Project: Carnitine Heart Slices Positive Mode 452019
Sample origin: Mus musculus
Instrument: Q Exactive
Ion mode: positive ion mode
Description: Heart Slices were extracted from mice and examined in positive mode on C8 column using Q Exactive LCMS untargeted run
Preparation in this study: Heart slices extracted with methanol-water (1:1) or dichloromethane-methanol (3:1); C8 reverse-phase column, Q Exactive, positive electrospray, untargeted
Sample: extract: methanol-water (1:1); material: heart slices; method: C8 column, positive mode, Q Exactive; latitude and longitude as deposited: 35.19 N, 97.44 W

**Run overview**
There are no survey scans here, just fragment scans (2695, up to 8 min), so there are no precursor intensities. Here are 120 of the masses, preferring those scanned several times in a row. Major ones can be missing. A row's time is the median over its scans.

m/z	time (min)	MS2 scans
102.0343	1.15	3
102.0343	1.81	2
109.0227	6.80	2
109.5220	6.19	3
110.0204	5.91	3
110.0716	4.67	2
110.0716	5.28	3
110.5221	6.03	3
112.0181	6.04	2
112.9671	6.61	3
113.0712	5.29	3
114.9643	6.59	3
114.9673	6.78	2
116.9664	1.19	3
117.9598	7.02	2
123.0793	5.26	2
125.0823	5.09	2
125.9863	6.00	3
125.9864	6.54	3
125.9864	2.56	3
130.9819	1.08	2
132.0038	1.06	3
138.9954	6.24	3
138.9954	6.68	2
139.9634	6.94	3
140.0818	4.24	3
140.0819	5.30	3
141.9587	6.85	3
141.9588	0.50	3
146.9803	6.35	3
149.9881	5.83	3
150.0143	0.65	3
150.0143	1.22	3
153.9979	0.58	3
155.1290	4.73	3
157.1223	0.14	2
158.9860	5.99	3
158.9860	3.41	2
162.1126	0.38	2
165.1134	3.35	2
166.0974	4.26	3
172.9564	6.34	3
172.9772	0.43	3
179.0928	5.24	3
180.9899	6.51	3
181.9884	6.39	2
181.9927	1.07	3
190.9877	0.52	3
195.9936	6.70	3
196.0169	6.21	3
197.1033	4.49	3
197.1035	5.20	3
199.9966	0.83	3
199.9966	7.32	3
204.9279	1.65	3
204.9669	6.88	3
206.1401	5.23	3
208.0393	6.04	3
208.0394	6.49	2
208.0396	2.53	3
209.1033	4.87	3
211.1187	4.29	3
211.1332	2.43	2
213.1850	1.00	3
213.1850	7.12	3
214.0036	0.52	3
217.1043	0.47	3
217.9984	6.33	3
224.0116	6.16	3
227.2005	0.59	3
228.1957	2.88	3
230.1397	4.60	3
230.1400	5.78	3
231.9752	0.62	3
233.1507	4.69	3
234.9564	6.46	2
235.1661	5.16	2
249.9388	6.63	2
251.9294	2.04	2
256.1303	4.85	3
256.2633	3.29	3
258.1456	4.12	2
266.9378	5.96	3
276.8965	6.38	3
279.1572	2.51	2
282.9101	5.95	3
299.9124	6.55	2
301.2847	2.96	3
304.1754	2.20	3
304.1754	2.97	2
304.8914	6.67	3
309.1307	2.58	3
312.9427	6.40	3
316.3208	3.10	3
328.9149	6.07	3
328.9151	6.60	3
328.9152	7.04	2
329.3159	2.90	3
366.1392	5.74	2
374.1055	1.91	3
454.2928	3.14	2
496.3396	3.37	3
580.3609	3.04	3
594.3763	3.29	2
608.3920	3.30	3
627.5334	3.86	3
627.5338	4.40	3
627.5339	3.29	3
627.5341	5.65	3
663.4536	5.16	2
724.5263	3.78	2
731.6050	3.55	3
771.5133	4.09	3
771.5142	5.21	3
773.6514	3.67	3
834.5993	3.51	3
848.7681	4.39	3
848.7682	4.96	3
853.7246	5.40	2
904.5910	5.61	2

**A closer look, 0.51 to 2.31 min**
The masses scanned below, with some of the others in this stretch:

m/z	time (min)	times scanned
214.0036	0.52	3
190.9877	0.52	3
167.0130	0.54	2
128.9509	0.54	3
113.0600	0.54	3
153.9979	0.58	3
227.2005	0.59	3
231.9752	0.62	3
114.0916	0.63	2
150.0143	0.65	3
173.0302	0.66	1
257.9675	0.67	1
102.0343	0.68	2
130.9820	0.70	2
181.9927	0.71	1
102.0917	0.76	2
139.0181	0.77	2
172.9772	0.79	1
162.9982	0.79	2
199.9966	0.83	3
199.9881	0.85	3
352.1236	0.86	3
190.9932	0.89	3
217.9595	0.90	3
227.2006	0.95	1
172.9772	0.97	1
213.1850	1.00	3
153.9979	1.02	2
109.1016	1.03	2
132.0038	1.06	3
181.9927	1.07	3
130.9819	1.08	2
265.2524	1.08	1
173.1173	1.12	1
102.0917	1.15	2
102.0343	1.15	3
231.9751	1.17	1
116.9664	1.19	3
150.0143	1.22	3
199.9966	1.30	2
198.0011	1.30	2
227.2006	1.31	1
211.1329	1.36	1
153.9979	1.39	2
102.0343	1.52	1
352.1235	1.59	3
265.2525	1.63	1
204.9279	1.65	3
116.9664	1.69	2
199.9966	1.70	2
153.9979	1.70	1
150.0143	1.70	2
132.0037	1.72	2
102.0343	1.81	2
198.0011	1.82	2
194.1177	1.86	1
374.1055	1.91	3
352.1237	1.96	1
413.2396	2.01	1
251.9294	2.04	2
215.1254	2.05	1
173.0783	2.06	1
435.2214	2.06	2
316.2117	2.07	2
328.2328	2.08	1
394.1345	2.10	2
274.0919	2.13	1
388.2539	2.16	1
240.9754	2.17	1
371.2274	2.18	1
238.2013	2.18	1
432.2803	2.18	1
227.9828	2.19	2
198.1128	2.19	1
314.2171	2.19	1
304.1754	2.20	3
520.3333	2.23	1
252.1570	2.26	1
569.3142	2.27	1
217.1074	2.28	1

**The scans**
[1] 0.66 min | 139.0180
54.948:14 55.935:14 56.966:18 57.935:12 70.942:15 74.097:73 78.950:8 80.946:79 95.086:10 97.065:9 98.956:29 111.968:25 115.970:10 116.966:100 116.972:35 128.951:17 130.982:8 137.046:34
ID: Reads as inorganic or metal-containing ion.

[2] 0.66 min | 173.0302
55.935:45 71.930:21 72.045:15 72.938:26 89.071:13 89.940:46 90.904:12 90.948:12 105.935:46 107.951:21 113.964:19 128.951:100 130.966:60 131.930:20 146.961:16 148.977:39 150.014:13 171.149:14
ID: Reads as inorganic or metal-containing ion.

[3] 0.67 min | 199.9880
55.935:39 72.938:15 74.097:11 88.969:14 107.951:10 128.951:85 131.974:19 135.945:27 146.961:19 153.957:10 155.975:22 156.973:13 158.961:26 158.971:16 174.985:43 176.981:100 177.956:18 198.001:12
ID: Reads as inorganic or metal-containing ion.

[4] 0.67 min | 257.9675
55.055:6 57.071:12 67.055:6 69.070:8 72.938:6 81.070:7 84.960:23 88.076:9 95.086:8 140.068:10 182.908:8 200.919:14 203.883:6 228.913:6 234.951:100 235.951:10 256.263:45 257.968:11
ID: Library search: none. Formula: undetermined. By mass alone: 57.071 C4H9+, 55.055 C4H7+.

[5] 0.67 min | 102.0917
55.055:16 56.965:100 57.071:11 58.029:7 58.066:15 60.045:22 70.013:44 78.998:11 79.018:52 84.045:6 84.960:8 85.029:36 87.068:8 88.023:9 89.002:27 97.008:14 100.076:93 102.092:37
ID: Best ion formula, uncertain: C5H12NO+. Much of the strong signal is not assigned to this ion.

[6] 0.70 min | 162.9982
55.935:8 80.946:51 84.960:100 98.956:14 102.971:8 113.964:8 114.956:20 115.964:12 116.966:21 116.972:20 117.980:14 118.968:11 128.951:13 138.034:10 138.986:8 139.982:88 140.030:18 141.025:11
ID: Reads as inorganic or metal-containing ion.

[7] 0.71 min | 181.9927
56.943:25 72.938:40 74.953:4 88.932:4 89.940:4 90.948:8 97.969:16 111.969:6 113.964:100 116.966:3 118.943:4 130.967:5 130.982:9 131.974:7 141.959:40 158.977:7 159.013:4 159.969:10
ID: Reads as inorganic or metal-containing ion.

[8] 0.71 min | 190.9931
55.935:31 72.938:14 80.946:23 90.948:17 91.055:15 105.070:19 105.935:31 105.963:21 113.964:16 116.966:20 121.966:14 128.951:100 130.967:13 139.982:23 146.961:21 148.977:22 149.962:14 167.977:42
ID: Reads as inorganic or metal-containing ion.

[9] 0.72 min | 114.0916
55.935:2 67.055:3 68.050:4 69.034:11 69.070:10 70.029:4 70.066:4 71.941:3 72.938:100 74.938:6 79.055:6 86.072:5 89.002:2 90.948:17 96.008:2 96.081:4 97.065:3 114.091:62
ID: Best ion formula, uncertain: C6H12NO+.

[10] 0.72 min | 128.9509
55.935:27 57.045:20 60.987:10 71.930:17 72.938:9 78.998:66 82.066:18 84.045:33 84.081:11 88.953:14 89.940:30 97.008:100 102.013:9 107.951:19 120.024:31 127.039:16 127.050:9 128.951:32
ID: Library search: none. Formula: undetermined.

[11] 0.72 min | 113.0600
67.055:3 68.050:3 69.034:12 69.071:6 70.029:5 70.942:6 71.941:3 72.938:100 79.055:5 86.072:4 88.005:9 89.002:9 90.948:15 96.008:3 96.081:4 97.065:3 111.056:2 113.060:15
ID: Best ion formula, uncertain: C6H9O2+. Possibly formed in the source. Much of the strong signal is not assigned to this ion.

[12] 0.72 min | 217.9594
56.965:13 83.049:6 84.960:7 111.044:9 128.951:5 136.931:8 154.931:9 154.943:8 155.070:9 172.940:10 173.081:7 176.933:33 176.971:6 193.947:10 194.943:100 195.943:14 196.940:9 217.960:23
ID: Reads as inorganic or metal-containing ion.

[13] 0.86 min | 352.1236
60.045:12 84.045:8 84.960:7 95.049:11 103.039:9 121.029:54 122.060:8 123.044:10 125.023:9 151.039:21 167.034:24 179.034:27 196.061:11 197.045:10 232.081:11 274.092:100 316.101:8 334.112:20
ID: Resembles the [M+H]+ spectrum of Aceneuramic acid (CC(=O)NC(C(O)CC(=O)C(=O)O)C(O)C(O)C(O)CO, m/z 310.1133); the precursor differs by +C2H2O. Formula C13H21NO10, [M+H]+. The formula is firmer than the structure.
Fragment ions: 60.045 = C2H6NO+; 84.045 = C4H6NO+; 95.049 = C6H7O+; 103.039 = C4H7O3+; 121.029 = C7H5O2+; 122.060 = C7H8NO+; 123.044 = C7H7O2+; 125.023 = C6H5O3+; 151.039 = C8H7O3+; 167.034 = C8H7O4+; 179.034 = C9H7O4+; 274.092 = C11H16NO7+

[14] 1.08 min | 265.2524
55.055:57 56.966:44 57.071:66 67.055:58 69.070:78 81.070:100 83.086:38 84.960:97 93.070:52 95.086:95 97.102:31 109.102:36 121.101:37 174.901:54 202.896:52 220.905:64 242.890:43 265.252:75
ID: The ion is C18H33O+.
Fragment ions: 55.055 = C4H7+; 57.071 = C4H9+; 67.055 = C5H7+; 69.070 = C5H9+; 81.070 = C6H9+; 83.086 = C6H11+; 93.070 = C7H9+; 95.086 = C7H11+; 97.102 = C7H13+; 109.102 = C8H13+; 121.101 = C9H13+; 265.252 = C18H33O+ (precursor)

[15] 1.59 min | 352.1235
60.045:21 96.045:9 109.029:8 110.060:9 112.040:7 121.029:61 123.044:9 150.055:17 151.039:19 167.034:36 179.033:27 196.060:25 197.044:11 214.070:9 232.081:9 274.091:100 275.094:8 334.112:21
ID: C13H22NO10+; most likely C13H21NO10 as [M+H]+. No structure assigned.
Structure candidates for C13H21NO10 [M+H]+, most likely first: N-Acetyl-9-O-acetylneuraminic acid, CC(=O)NC1C(O)CC(O)(C(=O)O)OC1C(O)C(O)COC(C)=O, p=0.28; CC(=O)NC1C(OC(C)=O)CC(O)(C(=O)O)OC1C(O)C(O)CO, p=0.12; 7-O-Acetyl-N-acetylneuraminic acid, CC(=O)NC1C(O)CC(O)(C(=O)O)OC1C(OC(C)=O)C(O)CO, p=0.07; CC(=O)NC1C(O)CC(OC(C)=O)(C(=O)O)OC1C(O)C(O)CO, p=0.04; CC(=O)N(C(C)=O)C1C(O)CC(O)(C(=O)O)OC1C(O)C(O)CO, p=0.03; something else, p=0.46
Fragment ions: 60.045 = C2H6NO+; 96.045 = C5H6NO+; 109.029 = C6H5O2+; 110.060 = C6H8NO+; 112.040 = C5H6NO2+; 121.029 = C7H5O2+; 123.044 = C7H7O2+; 150.055 = C8H8NO2+; 151.039 = C8H7O3+; 167.034 = C8H7O4+; 179.033 = C9H7O4+; 232.081 = C9H14NO6+

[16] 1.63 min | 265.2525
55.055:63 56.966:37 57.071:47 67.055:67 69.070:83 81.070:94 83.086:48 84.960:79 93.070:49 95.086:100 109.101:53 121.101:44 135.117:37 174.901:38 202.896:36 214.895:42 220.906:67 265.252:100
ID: The ion is C18H33O+.
Fragment ions: 55.055 = C4H7+; 57.071 = C4H9+; 67.055 = C5H7+; 69.070 = C5H9+; 81.070 = C6H9+; 83.086 = C6H11+; 93.070 = C7H9+; 95.086 = C7H11+; 109.101 = C8H13+; 121.101 = C9H13+; 135.117 = C10H15+; 265.252 = C18H33O+ (precursor)

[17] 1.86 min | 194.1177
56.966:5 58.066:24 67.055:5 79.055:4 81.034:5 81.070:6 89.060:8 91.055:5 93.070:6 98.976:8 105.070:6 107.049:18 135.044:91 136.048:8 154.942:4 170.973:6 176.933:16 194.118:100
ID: The ion is C11H16NO2+.
Structure candidates for C11H16NO2 [M]+, most likely first: (4-carboxyphenyl)methyl-trimethylazanium, C[N+](C)(C)Cc1ccc(C(=O)O)cc1, p=0.13; something else, p=0.87
Fragment ions: 58.066 = C3H8N+; 67.055 = C5H7+; 79.055 = C6H7+; 81.034 = C5H5O+; 81.070 = C6H9+; 91.055 = C7H7+; 93.070 = C7H9+; 105.070 = C8H9+; 107.049 = C7H7O+; 135.044 = C8H7O2+; 194.118 = C11H16NO2+ (precursor)

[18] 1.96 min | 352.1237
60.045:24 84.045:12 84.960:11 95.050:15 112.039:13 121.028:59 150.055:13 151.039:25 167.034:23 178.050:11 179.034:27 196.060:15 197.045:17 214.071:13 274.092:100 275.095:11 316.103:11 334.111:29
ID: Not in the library, but it fragments like Aceneuramic acid (CC(=O)NC(C(O)CC(=O)C(=O)O)C(O)C(O)C(O)CO) offset by +42.0106 = +C2H2O. So [M+H]+ of C13H21NO10. The formula is firmer than the structure.
Fragment ions: 60.045 = C2H6NO+; 84.045 = C4H6NO+; 95.050 = C6H7O+; 112.039 = C5H6NO2+; 121.028 = C7H5O2+; 150.055 = C8H8NO2+; 151.039 = C8H7O3+; 167.034 = C8H7O4+; 178.050 = C9H8NO3+; 179.034 = C9H7O4+; 214.071 = C9H12NO5+; 274.092 = C11H16NO7+; 316.103 = C13H18NO8+

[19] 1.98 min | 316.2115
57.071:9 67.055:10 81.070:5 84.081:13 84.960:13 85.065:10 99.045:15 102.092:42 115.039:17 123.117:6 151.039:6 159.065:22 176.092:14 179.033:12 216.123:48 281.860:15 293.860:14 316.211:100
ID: C16H30NO5+; most likely C16H29NO5 as [M+H]+. No structure assigned.
Structure candidates for C16H29NO5 [M+H]+, most likely first: COC(=O)CCC(=O)OCCN1C(C)(C)CC(O)CC1(C)C, p=0.44; C=C(CC(=O)OC)OOCCN1C(C)(C)CC(O)CC1(C)C, p=0.23; COC(=O)CCC(=O)OCCN1C(C)(C)CCC(O)C1(C)C, p=0.04; something else, p=0.29
Fragment ions: 57.071 = C4H9+; 67.055 = C5H7+; 81.070 = C6H9+; 84.081 = C5H10N+; 85.065 = C5H9O+; 99.045 = C5H7O2+; 102.092 = C5H12NO+; 115.039 = C5H7O3+; 123.117 = C9H15+; 151.039 = C8H7O3+; 159.065 = C7H11O4+; 176.092 = C7H14NO4+; 216.123 = C10H18NO4+; 316.211 = C16H30NO5+ (precursor)

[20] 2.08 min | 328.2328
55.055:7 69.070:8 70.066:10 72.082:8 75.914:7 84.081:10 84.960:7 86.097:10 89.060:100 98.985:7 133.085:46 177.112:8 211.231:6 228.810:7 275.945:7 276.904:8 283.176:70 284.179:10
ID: Tentatively CCOCCOCCOCCOCCOCCOCCO (C14H30O7, [M+NH4]+). Likely class: Organooxygen compounds.
Structure candidates for C14H30O7 [M+NH4]+, most likely first: CCOCCOCCOCCOCCOCCOCCO, p=0.59; something else, p=0.41
Fragment ions: 55.055 = C4H7+; 69.070 = C5H9+; 89.060 = C4H9O2+; 133.085 = C6H13O3+; 283.176 = C12H27O7+

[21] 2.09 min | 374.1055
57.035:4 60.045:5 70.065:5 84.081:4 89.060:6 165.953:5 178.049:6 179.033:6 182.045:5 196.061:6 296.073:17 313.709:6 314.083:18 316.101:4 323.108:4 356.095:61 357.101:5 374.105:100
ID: C13H21NNaO10+; most likely C13H21NO10 as [M+Na]+. No structure assigned.
Structure candidates for C13H21NO10 [M+Na]+, most likely first: N-Acetyl-9-O-acetylneuraminic acid, CC(=O)NC1C(O)CC(O)(C(=O)O)OC1C(O)C(O)COC(C)=O, p=0.21; CC(=O)NC1C(OC(C)=O)CC(O)(C(=O)O)OC1C(O)C(O)CO, p=0.18; 7-O-Acetyl-N-acetylneuraminic acid, CC(=O)NC1C(O)CC(O)(C(=O)O)OC1C(OC(C)=O)C(O)CO, p=0.11; CC(=O)N(C(C)=O)C1C(O)CC(O)(C(=O)O)OC1C(O)C(O)CO, p=0.04; something else, p=0.46
Fragment ions: 60.045 = C2H6NO+; 70.065 = C4H8N+; 84.081 = C5H10N+; 89.060 = C4H9O2+; 178.049 = C7H9NNaO3+; 179.033 = C7H8NaO4+; 182.045 = C8H8NO4+; 196.061 = C9H10NO4+; 316.101 = C11H19NNaO8+; 356.095 = C13H19NNaO9+; 374.105 = C13H21NNaO10+ (precursor)

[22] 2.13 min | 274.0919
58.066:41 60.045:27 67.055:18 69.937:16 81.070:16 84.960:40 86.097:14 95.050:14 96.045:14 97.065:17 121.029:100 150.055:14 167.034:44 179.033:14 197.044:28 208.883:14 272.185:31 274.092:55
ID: The ion is C11H16NO7+.
Fragment ions: 58.066 = C3H8N+; 60.045 = C2H6NO+; 67.055 = C5H7+; 81.070 = C6H9+; 86.097 = C5H12N+; 95.050 = C6H7O+; 96.045 = C5H6NO+; 97.065 = C6H9O+; 121.029 = C7H5O2+; 150.055 = C8H8NO2+; 167.034 = C8H7O4+; 274.092 = C11H16NO7+ (precursor)

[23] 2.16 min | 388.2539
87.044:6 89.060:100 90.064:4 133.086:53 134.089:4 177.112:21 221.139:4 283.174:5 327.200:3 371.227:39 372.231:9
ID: C16H34O9, seen as [M+NH4]+; assigned to Octaethylene glycol, OCCOCCOCCOCCOCCOCCOCCOCCO.
Structure candidates for C16H34O9 [M+NH4]+, most likely first: Octaethylene glycol, OCCOCCOCCOCCOCCOCCOCCOCCO, p=0.90; something else, p=0.10
Fragment ions: 87.044 = C4H7O2+; 89.060 = C4H9O2+; 133.086 = C6H13O3+; 177.112 = C8H17O4+; 371.227 = C16H35O9+

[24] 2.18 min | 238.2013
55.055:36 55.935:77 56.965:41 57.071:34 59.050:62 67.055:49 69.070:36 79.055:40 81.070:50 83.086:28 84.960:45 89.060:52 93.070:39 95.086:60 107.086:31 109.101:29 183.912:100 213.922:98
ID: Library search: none. Formula: undetermined.

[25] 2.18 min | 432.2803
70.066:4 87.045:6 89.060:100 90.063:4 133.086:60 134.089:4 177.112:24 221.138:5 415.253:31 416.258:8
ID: Likely Nonaethylene glycol, OCCOCCOCCOCCOCCOCCOCCOCCOCCO (C18H38O10, [M+NH4]+).
Structure candidates for C18H38O10 [M+NH4]+, most likely first: Nonaethylene glycol, OCCOCCOCCOCCOCCOCCOCCOCCOCCO, p=0.76; something else, p=0.24
Fragment ions: 87.045 = C4H7O2+; 89.060 = C4H9O2+; 133.086 = C6H13O3+; 177.112 = C8H17O4+; 221.138 = C10H21O5+; 415.253 = C18H39O10+

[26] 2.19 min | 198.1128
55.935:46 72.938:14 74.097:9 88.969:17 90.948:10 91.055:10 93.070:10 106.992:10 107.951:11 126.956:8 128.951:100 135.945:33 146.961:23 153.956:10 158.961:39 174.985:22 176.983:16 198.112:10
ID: Best ion formula, uncertain: C10H16NO3+. This scan alone may not settle the call. Much of the strong signal is not assigned to this ion.

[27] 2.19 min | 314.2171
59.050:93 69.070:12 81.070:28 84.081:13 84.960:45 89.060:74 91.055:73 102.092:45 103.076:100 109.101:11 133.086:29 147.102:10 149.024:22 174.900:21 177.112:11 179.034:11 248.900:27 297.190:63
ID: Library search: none. Formula: undetermined. By mass alone: 109.101 C8H13+, 103.076 C5H11O2+, 91.055 C7H7+, 89.060 C4H9O2+, 84.081 C5H10N+, 81.070 C6H9+, 69.070 C5H9+, 59.050 C3H7O+. Often a marker: 91.055 (benzyl or tropylium), 89.060 (polyethylene glycol unit); isomers are possible.

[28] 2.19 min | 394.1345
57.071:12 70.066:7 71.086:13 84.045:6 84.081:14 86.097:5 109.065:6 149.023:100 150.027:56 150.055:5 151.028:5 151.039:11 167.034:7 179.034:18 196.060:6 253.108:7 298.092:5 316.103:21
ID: C15H24NO11+; most likely C15H23NO11 as [M+H]+. No structure assigned.
Structure candidates for C15H23NO11 [M+H]+, most likely first: CC(=O)NC1C(O)CC(O)(C(=O)O)OC1C(OC(C)=O)C(O)COC(C)=O, p=0.18; CC(=O)NC(C(O)CC(=O)C(=O)O)C(O)C(OC(C)=O)C(O)COC(C)=O, p=0.04; CC(=O)NC1C(O)CC(O)(C(=O)O)OC1C(O)C(COC(C)=O)OC(C)=O, p=0.04; something else, p=0.74
Fragment ions: 57.071 = C4H9+; 70.066 = C4H8N+; 71.086 = C5H11+; 84.045 = C4H6NO+; 84.081 = C5H10N+; 86.097 = C5H12N+; 109.065 = C7H9O+; 149.023 = C8H5O3+; 150.055 = C8H8NO2+; 151.039 = C8H7O3+; 167.034 = C8H7O4+; 179.034 = C9H7O4+; 253.108 = C13H17O5+; 298.092 = C13H16NO7+; 316.103 = C13H18NO8+

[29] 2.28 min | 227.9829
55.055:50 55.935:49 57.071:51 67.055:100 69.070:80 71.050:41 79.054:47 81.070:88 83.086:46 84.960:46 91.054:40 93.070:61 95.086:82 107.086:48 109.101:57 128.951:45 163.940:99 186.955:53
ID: Probably not a sample metabolite as such: iron adduct ion, FeC6H8N2O4+. This scan alone may not settle the call.

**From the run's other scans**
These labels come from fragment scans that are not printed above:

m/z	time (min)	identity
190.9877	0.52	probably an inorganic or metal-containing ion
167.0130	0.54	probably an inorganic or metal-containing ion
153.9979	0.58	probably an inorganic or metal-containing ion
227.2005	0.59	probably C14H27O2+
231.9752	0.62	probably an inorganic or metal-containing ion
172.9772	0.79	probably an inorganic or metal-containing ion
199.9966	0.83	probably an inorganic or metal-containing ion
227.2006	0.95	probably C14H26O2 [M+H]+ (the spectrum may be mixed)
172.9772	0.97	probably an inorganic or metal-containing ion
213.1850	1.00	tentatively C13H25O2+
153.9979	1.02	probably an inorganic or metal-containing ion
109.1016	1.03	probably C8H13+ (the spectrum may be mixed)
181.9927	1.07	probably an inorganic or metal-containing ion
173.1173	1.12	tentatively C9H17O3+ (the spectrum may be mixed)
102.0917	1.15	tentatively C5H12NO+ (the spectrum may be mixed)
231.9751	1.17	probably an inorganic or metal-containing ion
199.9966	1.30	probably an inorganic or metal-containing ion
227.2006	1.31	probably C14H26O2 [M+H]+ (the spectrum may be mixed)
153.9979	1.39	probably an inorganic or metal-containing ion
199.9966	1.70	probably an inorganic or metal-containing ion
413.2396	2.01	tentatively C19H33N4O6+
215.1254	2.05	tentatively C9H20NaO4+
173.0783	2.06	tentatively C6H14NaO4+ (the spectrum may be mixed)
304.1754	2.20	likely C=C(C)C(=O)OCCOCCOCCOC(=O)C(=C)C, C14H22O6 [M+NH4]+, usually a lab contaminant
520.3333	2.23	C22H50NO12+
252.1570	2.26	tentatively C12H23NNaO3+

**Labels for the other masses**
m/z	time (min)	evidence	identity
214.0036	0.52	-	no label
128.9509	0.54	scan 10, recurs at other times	no label (perhaps background, or a peak's tail)
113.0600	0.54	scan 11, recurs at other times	tentatively C6H9O2+ (the spectrum may be mixed) (perhaps background, or a peak's tail)
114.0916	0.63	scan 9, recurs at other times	tentatively C6H12NO+ (perhaps background, or a peak's tail)
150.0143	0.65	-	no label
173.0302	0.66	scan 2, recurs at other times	probably an inorganic or metal-containing ion (perhaps background, or a peak's tail)
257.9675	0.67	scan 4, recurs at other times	no label (perhaps background, or a peak's tail)
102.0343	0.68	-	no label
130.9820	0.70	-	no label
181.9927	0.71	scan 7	probably an inorganic or metal-containing ion
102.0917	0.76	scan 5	tentatively C5H12NO+ (the spectrum may be mixed)
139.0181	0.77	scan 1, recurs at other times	probably an inorganic or metal-containing ion (perhaps background, or a peak's tail)
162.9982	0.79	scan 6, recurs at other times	probably an inorganic or metal-containing ion (perhaps background, or a peak's tail)
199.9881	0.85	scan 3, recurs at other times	probably an inorganic or metal-containing ion (perhaps background, or a peak's tail)
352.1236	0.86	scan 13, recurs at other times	probably C13H21NO10 [M+H]+ (perhaps background, or a peak's tail)
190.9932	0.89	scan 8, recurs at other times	probably an inorganic or metal-containing ion (perhaps background, or a peak's tail)
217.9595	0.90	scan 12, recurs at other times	probably an inorganic or metal-containing ion (perhaps background, or a peak's tail)
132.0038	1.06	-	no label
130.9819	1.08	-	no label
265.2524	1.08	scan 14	C18H33O+
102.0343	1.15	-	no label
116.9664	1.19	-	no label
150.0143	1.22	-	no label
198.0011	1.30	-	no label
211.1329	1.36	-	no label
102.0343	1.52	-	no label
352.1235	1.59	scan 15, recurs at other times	probably C13H21NO10 [M+H]+ (perhaps background, or a peak's tail)
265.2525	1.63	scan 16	C18H33O+
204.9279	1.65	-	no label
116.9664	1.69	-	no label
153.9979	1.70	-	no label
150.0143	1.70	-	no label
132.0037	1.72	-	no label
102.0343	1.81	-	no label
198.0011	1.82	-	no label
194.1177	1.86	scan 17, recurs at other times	C11H16NO2+ (perhaps background, or a peak's tail)
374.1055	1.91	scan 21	probably C13H21NO10 [M+Na]+
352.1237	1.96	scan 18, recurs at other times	probably C13H21NO10 [M+H]+ (perhaps background, or a peak's tail)
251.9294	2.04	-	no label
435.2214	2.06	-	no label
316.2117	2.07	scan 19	probably C16H29NO5 [M+H]+
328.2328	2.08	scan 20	tentatively CCOCCOCCOCCOCCOCCOCCO, C14H30O7 [M+NH4]+, usually a lab contaminant
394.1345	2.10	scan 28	probably C15H23NO11 [M+H]+
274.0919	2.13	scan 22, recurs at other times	C11H16NO7+ (perhaps background, or a peak's tail)
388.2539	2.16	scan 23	Octaethylene glycol, C16H34O9 [M+NH4]+, usually a lab contaminant
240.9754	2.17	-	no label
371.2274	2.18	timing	probably [M+H]+ of the molecule that gives 388.2539 (Octaethylene glycol), usually a lab contaminant
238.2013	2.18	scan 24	no label
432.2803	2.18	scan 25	likely Nonaethylene glycol, C18H38O10 [M+NH4]+, usually a lab contaminant
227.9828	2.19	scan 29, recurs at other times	probably an iron adduct ion (perhaps background, or a peak's tail)
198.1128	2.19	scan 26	tentatively C10H16NO3+ (the spectrum may be mixed)
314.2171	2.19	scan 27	no label
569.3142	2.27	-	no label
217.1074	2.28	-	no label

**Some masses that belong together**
- At 2.16 min, 2 masses probably come from one molecule, Octaethylene glycol (C16H34O9), usually a lab contaminant: 388.2539 [M+NH4]+ and 371.2274 [M+H]+.